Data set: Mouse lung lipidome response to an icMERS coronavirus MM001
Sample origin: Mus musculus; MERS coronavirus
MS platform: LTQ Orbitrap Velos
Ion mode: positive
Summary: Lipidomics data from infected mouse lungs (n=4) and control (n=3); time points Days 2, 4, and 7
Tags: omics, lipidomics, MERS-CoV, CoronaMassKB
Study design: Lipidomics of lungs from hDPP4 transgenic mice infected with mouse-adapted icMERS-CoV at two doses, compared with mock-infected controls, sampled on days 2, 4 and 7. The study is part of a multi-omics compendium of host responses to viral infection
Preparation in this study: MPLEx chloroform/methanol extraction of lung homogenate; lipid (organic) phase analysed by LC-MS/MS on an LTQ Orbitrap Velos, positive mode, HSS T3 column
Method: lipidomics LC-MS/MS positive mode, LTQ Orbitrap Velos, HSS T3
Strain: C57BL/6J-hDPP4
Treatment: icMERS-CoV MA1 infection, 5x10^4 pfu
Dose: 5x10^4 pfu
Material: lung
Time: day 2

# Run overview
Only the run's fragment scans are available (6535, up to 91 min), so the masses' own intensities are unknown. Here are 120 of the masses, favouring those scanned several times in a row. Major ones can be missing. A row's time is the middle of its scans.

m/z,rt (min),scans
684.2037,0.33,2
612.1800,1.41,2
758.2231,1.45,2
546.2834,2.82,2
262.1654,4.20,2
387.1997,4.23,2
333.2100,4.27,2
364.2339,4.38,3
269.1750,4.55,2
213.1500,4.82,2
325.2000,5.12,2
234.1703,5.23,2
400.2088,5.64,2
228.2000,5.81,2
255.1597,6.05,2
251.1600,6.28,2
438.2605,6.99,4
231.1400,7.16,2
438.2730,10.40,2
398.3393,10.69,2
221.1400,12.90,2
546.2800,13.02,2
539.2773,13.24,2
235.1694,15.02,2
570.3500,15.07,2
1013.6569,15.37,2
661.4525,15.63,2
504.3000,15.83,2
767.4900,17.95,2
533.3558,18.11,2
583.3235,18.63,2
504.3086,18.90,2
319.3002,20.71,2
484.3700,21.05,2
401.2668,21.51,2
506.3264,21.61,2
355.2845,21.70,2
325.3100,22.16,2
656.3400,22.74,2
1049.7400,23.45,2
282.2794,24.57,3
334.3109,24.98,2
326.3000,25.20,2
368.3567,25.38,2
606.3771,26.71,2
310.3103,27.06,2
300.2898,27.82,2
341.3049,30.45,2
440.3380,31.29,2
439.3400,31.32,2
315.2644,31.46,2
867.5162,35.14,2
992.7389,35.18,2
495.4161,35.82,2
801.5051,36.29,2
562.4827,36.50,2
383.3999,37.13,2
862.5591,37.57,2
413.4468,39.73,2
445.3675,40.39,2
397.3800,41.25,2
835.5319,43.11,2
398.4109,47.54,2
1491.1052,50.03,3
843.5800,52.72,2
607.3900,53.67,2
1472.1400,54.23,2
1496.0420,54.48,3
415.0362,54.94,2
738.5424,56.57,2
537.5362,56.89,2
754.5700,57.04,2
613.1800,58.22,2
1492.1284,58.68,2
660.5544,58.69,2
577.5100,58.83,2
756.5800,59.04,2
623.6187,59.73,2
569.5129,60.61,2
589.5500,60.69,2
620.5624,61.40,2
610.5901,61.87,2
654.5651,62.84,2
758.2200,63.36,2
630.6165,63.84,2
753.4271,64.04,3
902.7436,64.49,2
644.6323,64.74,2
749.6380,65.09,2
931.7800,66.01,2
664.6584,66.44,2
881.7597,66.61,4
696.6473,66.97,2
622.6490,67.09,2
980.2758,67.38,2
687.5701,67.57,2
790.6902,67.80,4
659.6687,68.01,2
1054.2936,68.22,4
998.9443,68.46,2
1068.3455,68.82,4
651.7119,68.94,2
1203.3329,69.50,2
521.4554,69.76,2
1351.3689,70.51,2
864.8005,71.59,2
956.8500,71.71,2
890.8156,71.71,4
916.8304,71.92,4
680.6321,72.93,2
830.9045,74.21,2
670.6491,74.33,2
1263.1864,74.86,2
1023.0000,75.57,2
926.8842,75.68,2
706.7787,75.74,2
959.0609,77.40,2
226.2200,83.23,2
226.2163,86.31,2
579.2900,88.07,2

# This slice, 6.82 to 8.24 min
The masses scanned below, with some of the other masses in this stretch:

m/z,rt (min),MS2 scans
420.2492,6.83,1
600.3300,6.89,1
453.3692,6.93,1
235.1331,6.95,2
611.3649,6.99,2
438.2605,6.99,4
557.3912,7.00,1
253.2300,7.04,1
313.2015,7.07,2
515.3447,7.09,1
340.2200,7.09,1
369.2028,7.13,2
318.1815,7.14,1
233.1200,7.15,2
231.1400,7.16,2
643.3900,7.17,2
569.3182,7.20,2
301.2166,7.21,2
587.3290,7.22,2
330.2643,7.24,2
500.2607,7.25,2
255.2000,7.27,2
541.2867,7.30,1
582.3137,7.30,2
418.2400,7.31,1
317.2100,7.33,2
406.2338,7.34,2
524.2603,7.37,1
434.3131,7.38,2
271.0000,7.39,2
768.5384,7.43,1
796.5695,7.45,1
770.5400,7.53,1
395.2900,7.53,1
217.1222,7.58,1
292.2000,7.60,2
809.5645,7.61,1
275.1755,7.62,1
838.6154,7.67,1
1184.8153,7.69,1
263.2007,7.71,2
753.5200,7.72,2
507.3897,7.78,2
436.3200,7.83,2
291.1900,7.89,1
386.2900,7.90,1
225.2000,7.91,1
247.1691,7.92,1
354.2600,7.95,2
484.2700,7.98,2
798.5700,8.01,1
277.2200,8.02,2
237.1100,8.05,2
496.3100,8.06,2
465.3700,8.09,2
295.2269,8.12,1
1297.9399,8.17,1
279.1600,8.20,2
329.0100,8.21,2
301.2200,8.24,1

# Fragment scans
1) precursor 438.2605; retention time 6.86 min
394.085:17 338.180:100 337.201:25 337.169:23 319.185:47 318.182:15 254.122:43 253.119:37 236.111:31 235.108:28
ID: Tentative composition C22H36N3O6+. This ion alone may not settle the call. Estimated probability 0.74.
Annotated peaks: 235.108: C12H15N2O3+; 236.111: C9H18NO6+; 253.119: C12H17N2O4+ loss of C10H19NO2; 318.182: C17H24N3O3+ loss of C5H12O3; 319.185: C14H27N2O6+ loss of C8H9N; 337.201: C19H29O5+ loss of C3H7N3O

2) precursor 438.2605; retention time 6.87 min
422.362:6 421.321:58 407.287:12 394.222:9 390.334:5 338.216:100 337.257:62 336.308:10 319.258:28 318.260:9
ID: Tentative composition C22H36N3O6+. This ion alone may not settle the call. Much of the strong signal is not assigned to this ion.

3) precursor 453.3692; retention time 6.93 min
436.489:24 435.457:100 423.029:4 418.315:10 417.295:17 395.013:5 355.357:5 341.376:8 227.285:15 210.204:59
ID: Tentative composition C26H49N2O4+. A better scan would help confirm this. Much of the strong signal is not assigned to this ion.

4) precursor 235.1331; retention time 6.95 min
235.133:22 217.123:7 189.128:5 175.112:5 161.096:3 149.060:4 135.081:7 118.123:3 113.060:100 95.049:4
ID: Ion formula C14H19O3+; adduct and structure open. Estimated probability 0.99.
Annotated peaks: 95.049: C6H7O+ loss of C8H12O2; 113.060: C6H9O2+ loss of C8H10O; 135.081: C9H11O+ loss of C5H8O2; 149.060: C9H9O2+ loss of C5H10O; 175.112: C12H15O+ loss of C2H4O2; 189.128: C13H17O+ loss of CH2O2; 217.123: C14H17O2+ loss of H2O; 235.133: C14H19O3+ precursor

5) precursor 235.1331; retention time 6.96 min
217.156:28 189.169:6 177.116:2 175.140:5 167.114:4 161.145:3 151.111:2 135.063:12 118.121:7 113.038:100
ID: Ion C14H19O3+, likely [M+H]+ of C14H18O3; structure open. A better scan would help confirm this. Estimated probability 0.84.
Annotated peaks: 113.038: C9H5+

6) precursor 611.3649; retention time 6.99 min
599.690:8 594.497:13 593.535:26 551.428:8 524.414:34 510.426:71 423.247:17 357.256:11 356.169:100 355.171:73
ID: Likely siloxane background ion. A better scan would help confirm this. Estimated probability 0.93.

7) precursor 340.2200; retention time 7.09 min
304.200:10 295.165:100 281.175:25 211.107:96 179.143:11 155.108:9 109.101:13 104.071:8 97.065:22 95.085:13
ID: Low-mass fragments fit 109.101 C8H13+, 104.071 C4H10NO2+, 95.085 C7H11+.

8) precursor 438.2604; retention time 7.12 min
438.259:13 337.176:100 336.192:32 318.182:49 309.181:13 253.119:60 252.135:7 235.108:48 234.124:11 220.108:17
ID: Ion C22H36N3O6+, likely [M+H]+ of C22H35N3O6; structure open. Estimated probability 0.82. Class: Carboxylic acids and derivatives.
Annotated peaks: 220.108: C11H14N3O2+; 234.124: C12H16N3O2+; 235.108: C12H15N2O3+; 252.135: C12H18N3O3+ loss of C10H18O3; 253.119: C12H17N2O4+ loss of C10H19NO2; 309.181: C16H25N2O4+ loss of C6H11NO2; 318.182: C17H24N3O3+ loss of C5H12O3; 336.192: C17H26N3O4+ loss of C5H10O2; 337.176: C17H25N2O5+ loss of C5H11NO; 438.259: C22H36N3O6+ precursor

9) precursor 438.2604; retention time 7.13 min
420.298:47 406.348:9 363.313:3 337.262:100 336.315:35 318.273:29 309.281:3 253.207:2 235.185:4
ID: Tentative composition C22H36N3O6+. A better scan would help confirm this.

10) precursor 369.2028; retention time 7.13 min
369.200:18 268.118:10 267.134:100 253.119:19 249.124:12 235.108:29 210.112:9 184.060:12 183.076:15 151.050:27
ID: Tentative composition C21H30NaO4+. This ion alone may not settle the call. Estimated probability 0.90.
Annotated peaks: 235.108: C15H16NaO+ loss of C6H14O3; 249.124: C16H18NaO+ loss of C5H12O3; 253.119: C15H18NaO2+ loss of C6H12O2; 267.134: C16H20NaO2+ loss of C5H10O2; 369.200: C21H30NaO4+ precursor

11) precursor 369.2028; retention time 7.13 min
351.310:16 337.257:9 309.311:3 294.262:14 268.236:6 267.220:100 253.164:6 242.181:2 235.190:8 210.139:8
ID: Tentative composition C21H30NaO4+. This ion alone may not settle the call. Much of the strong signal is not assigned to this ion.

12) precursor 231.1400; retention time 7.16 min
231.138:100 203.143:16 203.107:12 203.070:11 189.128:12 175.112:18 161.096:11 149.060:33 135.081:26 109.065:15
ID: Ion C15H19O2+, likely [M+H]+ of C15H18O2; structure open. Estimated probability 0.74.
Annotated peaks: 109.065: C7H9O+ loss of C8H10O; 135.081: C9H11O+ loss of C6H8O; 149.060: C9H9O2+ loss of C6H10; 161.096: C11H13O+ loss of C4H6O; 175.112: C12H15O+ loss of C3H4O; 189.128: C13H17O+ loss of C2H2O; 203.107: C13H15O2+ loss of C2H4; 203.143: C14H19O+ loss of CO; 231.138: C15H19O2+ precursor

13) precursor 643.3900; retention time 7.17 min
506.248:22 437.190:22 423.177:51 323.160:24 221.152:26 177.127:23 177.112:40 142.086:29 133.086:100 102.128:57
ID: Tentative composition C30H59O14+. Estimated probability 0.53.
Annotated peaks: 133.086: C6H13O3+; 177.112: C8H17O4+; 177.127: C12H17O+; 221.152: C14H21O2+; 437.190: C15H33O14+
Possible structures (probability): HO-PEG15-OH, OCCOCCOCCOCCOCCOCCOCCOCCOCCOCCOCCOCCOCCOCCOCCO as [M+H-2H2O]+, p=0.10; CCCCCC(=O)OCCOCCOCCOCCOCCOCCOCCOCCOCCOCCOCCC(=O)OC as [M+H]+, p=0.04; CCCCCC(=O)OCCOCCOCCOCCOCCOCCOCCOCCOCCOCCOCCOC(C)=O as [M+H]+, p=0.04; none of these, p=0.82

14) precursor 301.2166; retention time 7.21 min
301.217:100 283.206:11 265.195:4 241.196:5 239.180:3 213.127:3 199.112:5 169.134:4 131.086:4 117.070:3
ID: Ion formula C20H29O2+; adduct and structure open. Estimated probability 0.99.
Annotated peaks: 117.070: C9H9+ loss of C11H20O2; 131.086: C10H11+ loss of C10H18O2; 199.112: C14H15O+ loss of C6H14O; 213.127: C15H17O+ loss of C5H12O; 239.180: C18H23+ loss of C2H6O2; 241.196: C18H25+ loss of C2H4O2; 265.195: C20H25+ loss of 2 H2O; 283.206: C20H27O+ loss of H2O; 301.217: C20H29O2+ precursor
Possible structures for C20H30O3 [M+H-H2O]+ (probability): CCCCCC=CC=C1C=CC(O)C1CC=CCCCC(=O)O, p=0.04; CCCCCC(O)C=CC=CCC=CC=CC1CCCC(=O)O1, p=0.04; none of these, p=0.92

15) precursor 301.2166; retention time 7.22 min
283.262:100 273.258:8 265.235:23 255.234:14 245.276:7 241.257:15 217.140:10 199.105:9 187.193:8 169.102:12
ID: Ion formula C20H29O2+; adduct and structure open. A better scan would help confirm this. Much of the strong signal is not assigned to this ion.

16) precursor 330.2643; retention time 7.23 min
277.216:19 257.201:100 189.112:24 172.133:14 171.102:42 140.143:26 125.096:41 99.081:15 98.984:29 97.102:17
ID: Ion C18H36NO4+, likely [M+H]+ of C18H35NO4; structure open. Estimated probability 0.75. Class: Fatty Acyls.
Annotated peaks: 97.102: C7H13+; 99.081: C6H11O+; 125.096: C8H13O+; 140.143: C9H18N+ loss of C9H18O4; 171.102: C9H15O3+ loss of C9H21NO; 172.133: C9H18NO2+ loss of C9H18O2; 189.112: C9H17O4+ loss of C9H19N; 277.216: C18H29O2+ loss of 2 H2O + NH3

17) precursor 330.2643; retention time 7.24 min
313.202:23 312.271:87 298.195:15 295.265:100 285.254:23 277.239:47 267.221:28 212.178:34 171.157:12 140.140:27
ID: Ion formula C18H36NO4+; adduct and structure open. A better scan would help confirm this. Much of the strong signal is not assigned to this ion.

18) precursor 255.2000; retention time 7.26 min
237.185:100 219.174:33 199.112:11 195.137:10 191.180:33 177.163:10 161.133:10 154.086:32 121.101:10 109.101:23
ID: No confident match or formula.

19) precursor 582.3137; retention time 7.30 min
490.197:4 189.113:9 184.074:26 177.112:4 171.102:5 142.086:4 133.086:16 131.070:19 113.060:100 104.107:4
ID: Formula candidates: C26H48NO13+ 0.10.

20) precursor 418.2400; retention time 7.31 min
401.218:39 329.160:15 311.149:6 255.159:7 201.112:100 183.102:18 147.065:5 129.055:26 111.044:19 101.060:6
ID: Ion formula C20H36NO8+; adduct and structure open. Estimated probability 1.00.
Annotated peaks: 101.060: C5H9O2+; 111.044: C6H7O2+; 129.055: C6H9O3+; 147.065: C6H11O4+; 183.102: C10H15O3+; 201.112: C10H17O4+; 255.159: C14H23O4+ loss of C6H13NO4; 329.160: C16H25O7+ loss of C4H11NO; 401.218: C20H33O8+ loss of NH3

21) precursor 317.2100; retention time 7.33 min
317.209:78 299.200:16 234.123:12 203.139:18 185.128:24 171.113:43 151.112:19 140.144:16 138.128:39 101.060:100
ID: Ion C20H29O3+, likely [M+H]+ of C20H28O3; structure open.

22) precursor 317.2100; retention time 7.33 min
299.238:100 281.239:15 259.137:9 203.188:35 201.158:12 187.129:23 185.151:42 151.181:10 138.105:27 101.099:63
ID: Tentative composition C20H29O3+. A better scan would help confirm this. Much of the strong signal is not assigned to this ion.

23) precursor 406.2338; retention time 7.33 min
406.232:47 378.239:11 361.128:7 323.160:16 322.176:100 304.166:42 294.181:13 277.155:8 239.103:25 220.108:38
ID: Neutral losses: CO to 378.239. Formula candidates: C19H37NO6P+ 0.64; C21H32N3O5+ 0.33. If right, neutral C19H36NO6P, [M+H]+. Under C19H37NO6P+: peaks explained: 378.239 C18H37NO5P+, 323.160 C14H28O6P+, 322.176 C14H29NO5P+, 304.166 C14H27NO4P+, 294.181 C13H29NO4P+, 277.155 C13H26O4P+, 239.103 C9H20O5P+, 220.108 C9H19NO3P+.

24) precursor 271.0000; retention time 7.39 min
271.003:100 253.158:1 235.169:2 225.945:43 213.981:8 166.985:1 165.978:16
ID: Likely inorganic or metal-containing ion. Estimated probability 0.80.

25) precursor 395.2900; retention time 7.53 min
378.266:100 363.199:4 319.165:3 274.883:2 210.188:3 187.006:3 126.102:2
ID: Tentative composition C22H39N2O4+. A better scan would help confirm this. Estimated probability 0.76.
Annotated peaks: 378.266: C22H36NO4+ loss of NH3

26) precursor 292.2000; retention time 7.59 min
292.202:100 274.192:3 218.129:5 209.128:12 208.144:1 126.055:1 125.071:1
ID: Ion C16H26N3O2+, likely [M+H]+ of C16H25N3O2; structure open. Estimated probability 0.98. Class: Organonitrogen compounds.
Annotated peaks: 125.071: C6H9N2O+ loss of C10H17NO; 126.055: C6H8NO2+ loss of C10H18N2; 208.144: C11H18N3O+ loss of C5H8O; 209.128: C11H17N2O2+ loss of C5H9N; 218.129: C12H16N3O+ loss of C4H10O; 274.192: C16H24N3O+ loss of H2O; 292.202: C16H26N3O2+ precursor

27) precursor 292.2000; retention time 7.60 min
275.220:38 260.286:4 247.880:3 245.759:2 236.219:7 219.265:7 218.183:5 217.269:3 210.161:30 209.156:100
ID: Ion formula C16H26N3O2+; adduct and structure open. A better scan would help confirm this.

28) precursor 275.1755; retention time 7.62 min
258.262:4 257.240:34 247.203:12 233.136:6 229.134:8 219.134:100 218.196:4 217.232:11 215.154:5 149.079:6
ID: Ion formula C16H23N2O2+; adduct and structure open. This ion alone may not settle the call.

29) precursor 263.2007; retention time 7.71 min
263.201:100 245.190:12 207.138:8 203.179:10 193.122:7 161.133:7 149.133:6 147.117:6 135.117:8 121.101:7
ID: Ion formula C17H27O2+; adduct and structure open. Estimated probability 1.00.
Annotated peaks: 121.101: C9H13+ loss of C8H14O2; 135.117: C10H15+ loss of C7H12O2; 147.117: C11H15+ loss of C6H12O2; 149.133: C11H17+ loss of C6H10O2; 161.133: C12H17+ loss of C5H10O2; 193.122: C12H17O2+ loss of C5H10; 203.179: C15H23+ loss of C2H4O2; 207.138: C13H19O2+ loss of C4H8; 245.190: C17H25O+ loss of H2O; 263.201: C17H27O2+ precursor

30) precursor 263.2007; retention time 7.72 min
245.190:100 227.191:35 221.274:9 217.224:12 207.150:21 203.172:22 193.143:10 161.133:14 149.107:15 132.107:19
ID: Tentative composition C17H27O2+. Much of the strong signal is not assigned to this ion.

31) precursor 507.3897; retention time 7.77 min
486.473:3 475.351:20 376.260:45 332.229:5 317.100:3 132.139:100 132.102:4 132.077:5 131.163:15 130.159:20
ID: Low-mass fragments fit 132.139 C7H18NO+, 130.159 C8H20N+.

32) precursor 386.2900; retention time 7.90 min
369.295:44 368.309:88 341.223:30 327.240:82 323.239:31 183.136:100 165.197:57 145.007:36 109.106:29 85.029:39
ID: Tentative composition C21H40NO5+.

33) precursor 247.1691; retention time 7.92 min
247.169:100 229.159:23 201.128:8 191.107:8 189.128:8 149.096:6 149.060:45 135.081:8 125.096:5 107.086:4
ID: Ion formula C16H23O2+; adduct and structure open. Estimated probability 1.00.
Annotated peaks: 107.086: C8H11+ loss of C8H12O2; 125.096: C8H13O+ loss of C8H10O; 135.081: C9H11O+ loss of C7H12O; 149.060: C9H9O2+ loss of C7H14; 149.096: C10H13O+ loss of C6H10O; 189.128: C13H17O+ loss of C3H6O; 191.107: C12H15O2+ loss of C4H8; 201.128: C14H17O+ loss of C2H6O; 229.159: C16H21O+ loss of H2O; 247.169: C16H23O2+ precursor

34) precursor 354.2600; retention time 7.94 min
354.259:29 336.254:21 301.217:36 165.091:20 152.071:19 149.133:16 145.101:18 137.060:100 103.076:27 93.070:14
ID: Low-mass fragments fit 149.133 C11H17+, 145.101 C11H13+, 93.070 C7H9+.

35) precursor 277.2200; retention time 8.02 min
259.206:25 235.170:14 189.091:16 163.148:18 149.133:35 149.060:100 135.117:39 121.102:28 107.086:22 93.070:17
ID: No annotation.

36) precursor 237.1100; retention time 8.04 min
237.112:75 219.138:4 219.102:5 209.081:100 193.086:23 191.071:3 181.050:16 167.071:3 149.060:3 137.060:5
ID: Ion C13H17O4+, likely [M+H]+ of C13H16O4; structure open. Estimated probability 0.75.
Annotated peaks: 137.060: C8H9O2+ loss of C5H8O2; 181.050: C9H9O4+ loss of C4H8; 193.086: C11H13O3+ loss of C2H4O; 209.081: C11H13O4+ loss of C2H4; 219.102: C13H15O3+ loss of H2O; 237.112: C13H17O4+ precursor

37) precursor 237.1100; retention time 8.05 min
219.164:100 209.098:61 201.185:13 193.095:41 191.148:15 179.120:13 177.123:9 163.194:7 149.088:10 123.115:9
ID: Ion formula C13H17O4+; adduct and structure open. A better scan would help confirm this. Much of the strong signal is not assigned to this ion.

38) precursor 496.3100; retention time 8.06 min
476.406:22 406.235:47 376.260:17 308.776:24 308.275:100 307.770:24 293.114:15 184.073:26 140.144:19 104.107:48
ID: Low-mass fragments fit 140.144 C9H18N+, 104.107 C5H14NO+.

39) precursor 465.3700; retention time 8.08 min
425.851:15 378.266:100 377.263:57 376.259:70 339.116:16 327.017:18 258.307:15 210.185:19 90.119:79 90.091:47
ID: Low-mass fragments fit 90.091 C4H12NO+.

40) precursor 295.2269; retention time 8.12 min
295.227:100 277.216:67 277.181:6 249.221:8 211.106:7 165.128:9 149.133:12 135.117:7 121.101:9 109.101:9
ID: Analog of FA 18:2;O; mass difference -2.0157, -H2. That gives C18H30O3 ([M+H]+). The formula is firmer than the structure.
Annotated peaks: 109.101: C8H13+ loss of C10H18O3; 121.101: C9H13+ loss of C9H18O3; 135.117: C10H15+ loss of C8H16O3; 149.133: C11H17+ loss of C7H14O3; 165.128: C11H17O+ loss of C7H14O2; 249.221: C17H29O+ loss of CH2O2; 277.216: C18H29O2+ loss of H2O; 295.227: C18H31O3+ precursor

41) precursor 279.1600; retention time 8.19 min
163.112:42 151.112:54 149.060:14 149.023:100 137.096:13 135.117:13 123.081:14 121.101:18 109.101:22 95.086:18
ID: Ion C16H23O4+, likely [M+H]+ of C16H22O4; structure open. Estimated probability 0.88.
Annotated peaks: 95.086: C7H11+ loss of C9H12O4; 109.101: C8H13+ loss of C8H10O4; 121.101: C9H13+ loss of C7H10O4; 123.081: C8H11O+ loss of C8H12O3; 135.117: C10H15+ loss of C6H8O4; 137.096: C9H13O+ loss of C7H10O3; 149.023: C8H5O3+ loss of C8H18O; 149.060: C9H9O2+ loss of C7H14O2; 151.112: C10H15O+ loss of C6H8O3; 163.112: C11H15O+ loss of C5H8O3
Possible structures for C16H22O4 [M+H]+ (probability): Dibutyl phthalate, CCCCOC(=O)c1ccccc1C(=O)OCCCC, p=0.20; Octyl hydrogen phthalate, CCCCCCCCOC(=O)c1ccccc1C(=O)O, p=0.06; none of these, p=0.74

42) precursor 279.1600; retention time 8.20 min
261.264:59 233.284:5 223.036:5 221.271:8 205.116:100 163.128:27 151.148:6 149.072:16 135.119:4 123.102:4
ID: Ion formula C16H23O4+; adduct and structure open. A better scan would help confirm this. Much of the strong signal is not assigned to this ion.

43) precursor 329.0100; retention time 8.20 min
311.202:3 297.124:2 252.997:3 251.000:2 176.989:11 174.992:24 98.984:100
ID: Formula candidates: C11H10ClN4O4S+ 0.14.

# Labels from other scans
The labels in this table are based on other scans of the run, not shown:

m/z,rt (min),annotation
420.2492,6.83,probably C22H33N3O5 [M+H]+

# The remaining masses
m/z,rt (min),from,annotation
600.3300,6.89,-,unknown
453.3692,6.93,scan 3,tentatively C26H49N2O4+ (the spectrum may be mixed)
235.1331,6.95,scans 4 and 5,probably C14H18O3 [M+H]+
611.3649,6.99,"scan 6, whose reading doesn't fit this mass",unknown
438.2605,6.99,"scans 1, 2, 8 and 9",probably C22H35N3O6 [M+H]+
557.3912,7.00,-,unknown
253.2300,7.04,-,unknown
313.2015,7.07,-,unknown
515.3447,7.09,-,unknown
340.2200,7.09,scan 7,unknown
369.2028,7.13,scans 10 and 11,tentatively C21H30NaO4+
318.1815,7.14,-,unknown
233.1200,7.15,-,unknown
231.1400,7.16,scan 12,probably C15H18O2 [M+H]+
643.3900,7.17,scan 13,tentatively C30H59O14+
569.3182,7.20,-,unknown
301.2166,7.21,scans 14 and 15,C20H29O2+
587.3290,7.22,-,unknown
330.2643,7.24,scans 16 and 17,probably C18H35NO4 [M+H]+
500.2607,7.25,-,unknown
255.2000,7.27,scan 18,unknown
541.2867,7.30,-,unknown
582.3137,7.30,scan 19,unknown
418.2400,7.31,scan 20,C20H36NO8+
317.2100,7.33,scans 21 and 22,probably C20H28O3 [M+H]+
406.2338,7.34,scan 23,unknown
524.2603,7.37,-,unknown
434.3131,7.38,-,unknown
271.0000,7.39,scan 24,probably an inorganic or metal-containing ion
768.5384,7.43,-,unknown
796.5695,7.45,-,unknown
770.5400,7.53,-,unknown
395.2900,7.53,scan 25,tentatively C22H39N2O4+
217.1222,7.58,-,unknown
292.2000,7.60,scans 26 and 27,probably C16H25N3O2 [M+H]+
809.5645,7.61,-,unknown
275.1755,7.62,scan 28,probably C16H23N2O2+
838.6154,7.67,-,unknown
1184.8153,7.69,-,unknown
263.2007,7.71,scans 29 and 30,C17H27O2+
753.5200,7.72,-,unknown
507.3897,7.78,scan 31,unknown
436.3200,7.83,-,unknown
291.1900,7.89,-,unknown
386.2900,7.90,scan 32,tentatively C21H40NO5+
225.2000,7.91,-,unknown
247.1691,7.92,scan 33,C16H23O2+
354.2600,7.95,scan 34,unknown
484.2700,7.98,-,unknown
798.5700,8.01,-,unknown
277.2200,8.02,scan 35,unknown
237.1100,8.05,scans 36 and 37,probably C13H16O4 [M+H]+
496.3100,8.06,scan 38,unknown
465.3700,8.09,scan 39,unknown
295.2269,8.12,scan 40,probably C18H30O3 [M+H]+
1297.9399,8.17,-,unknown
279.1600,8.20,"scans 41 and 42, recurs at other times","probably C16H22O4 [M+H]+ (perhaps background, or a peak's tail)"
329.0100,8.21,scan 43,unknown
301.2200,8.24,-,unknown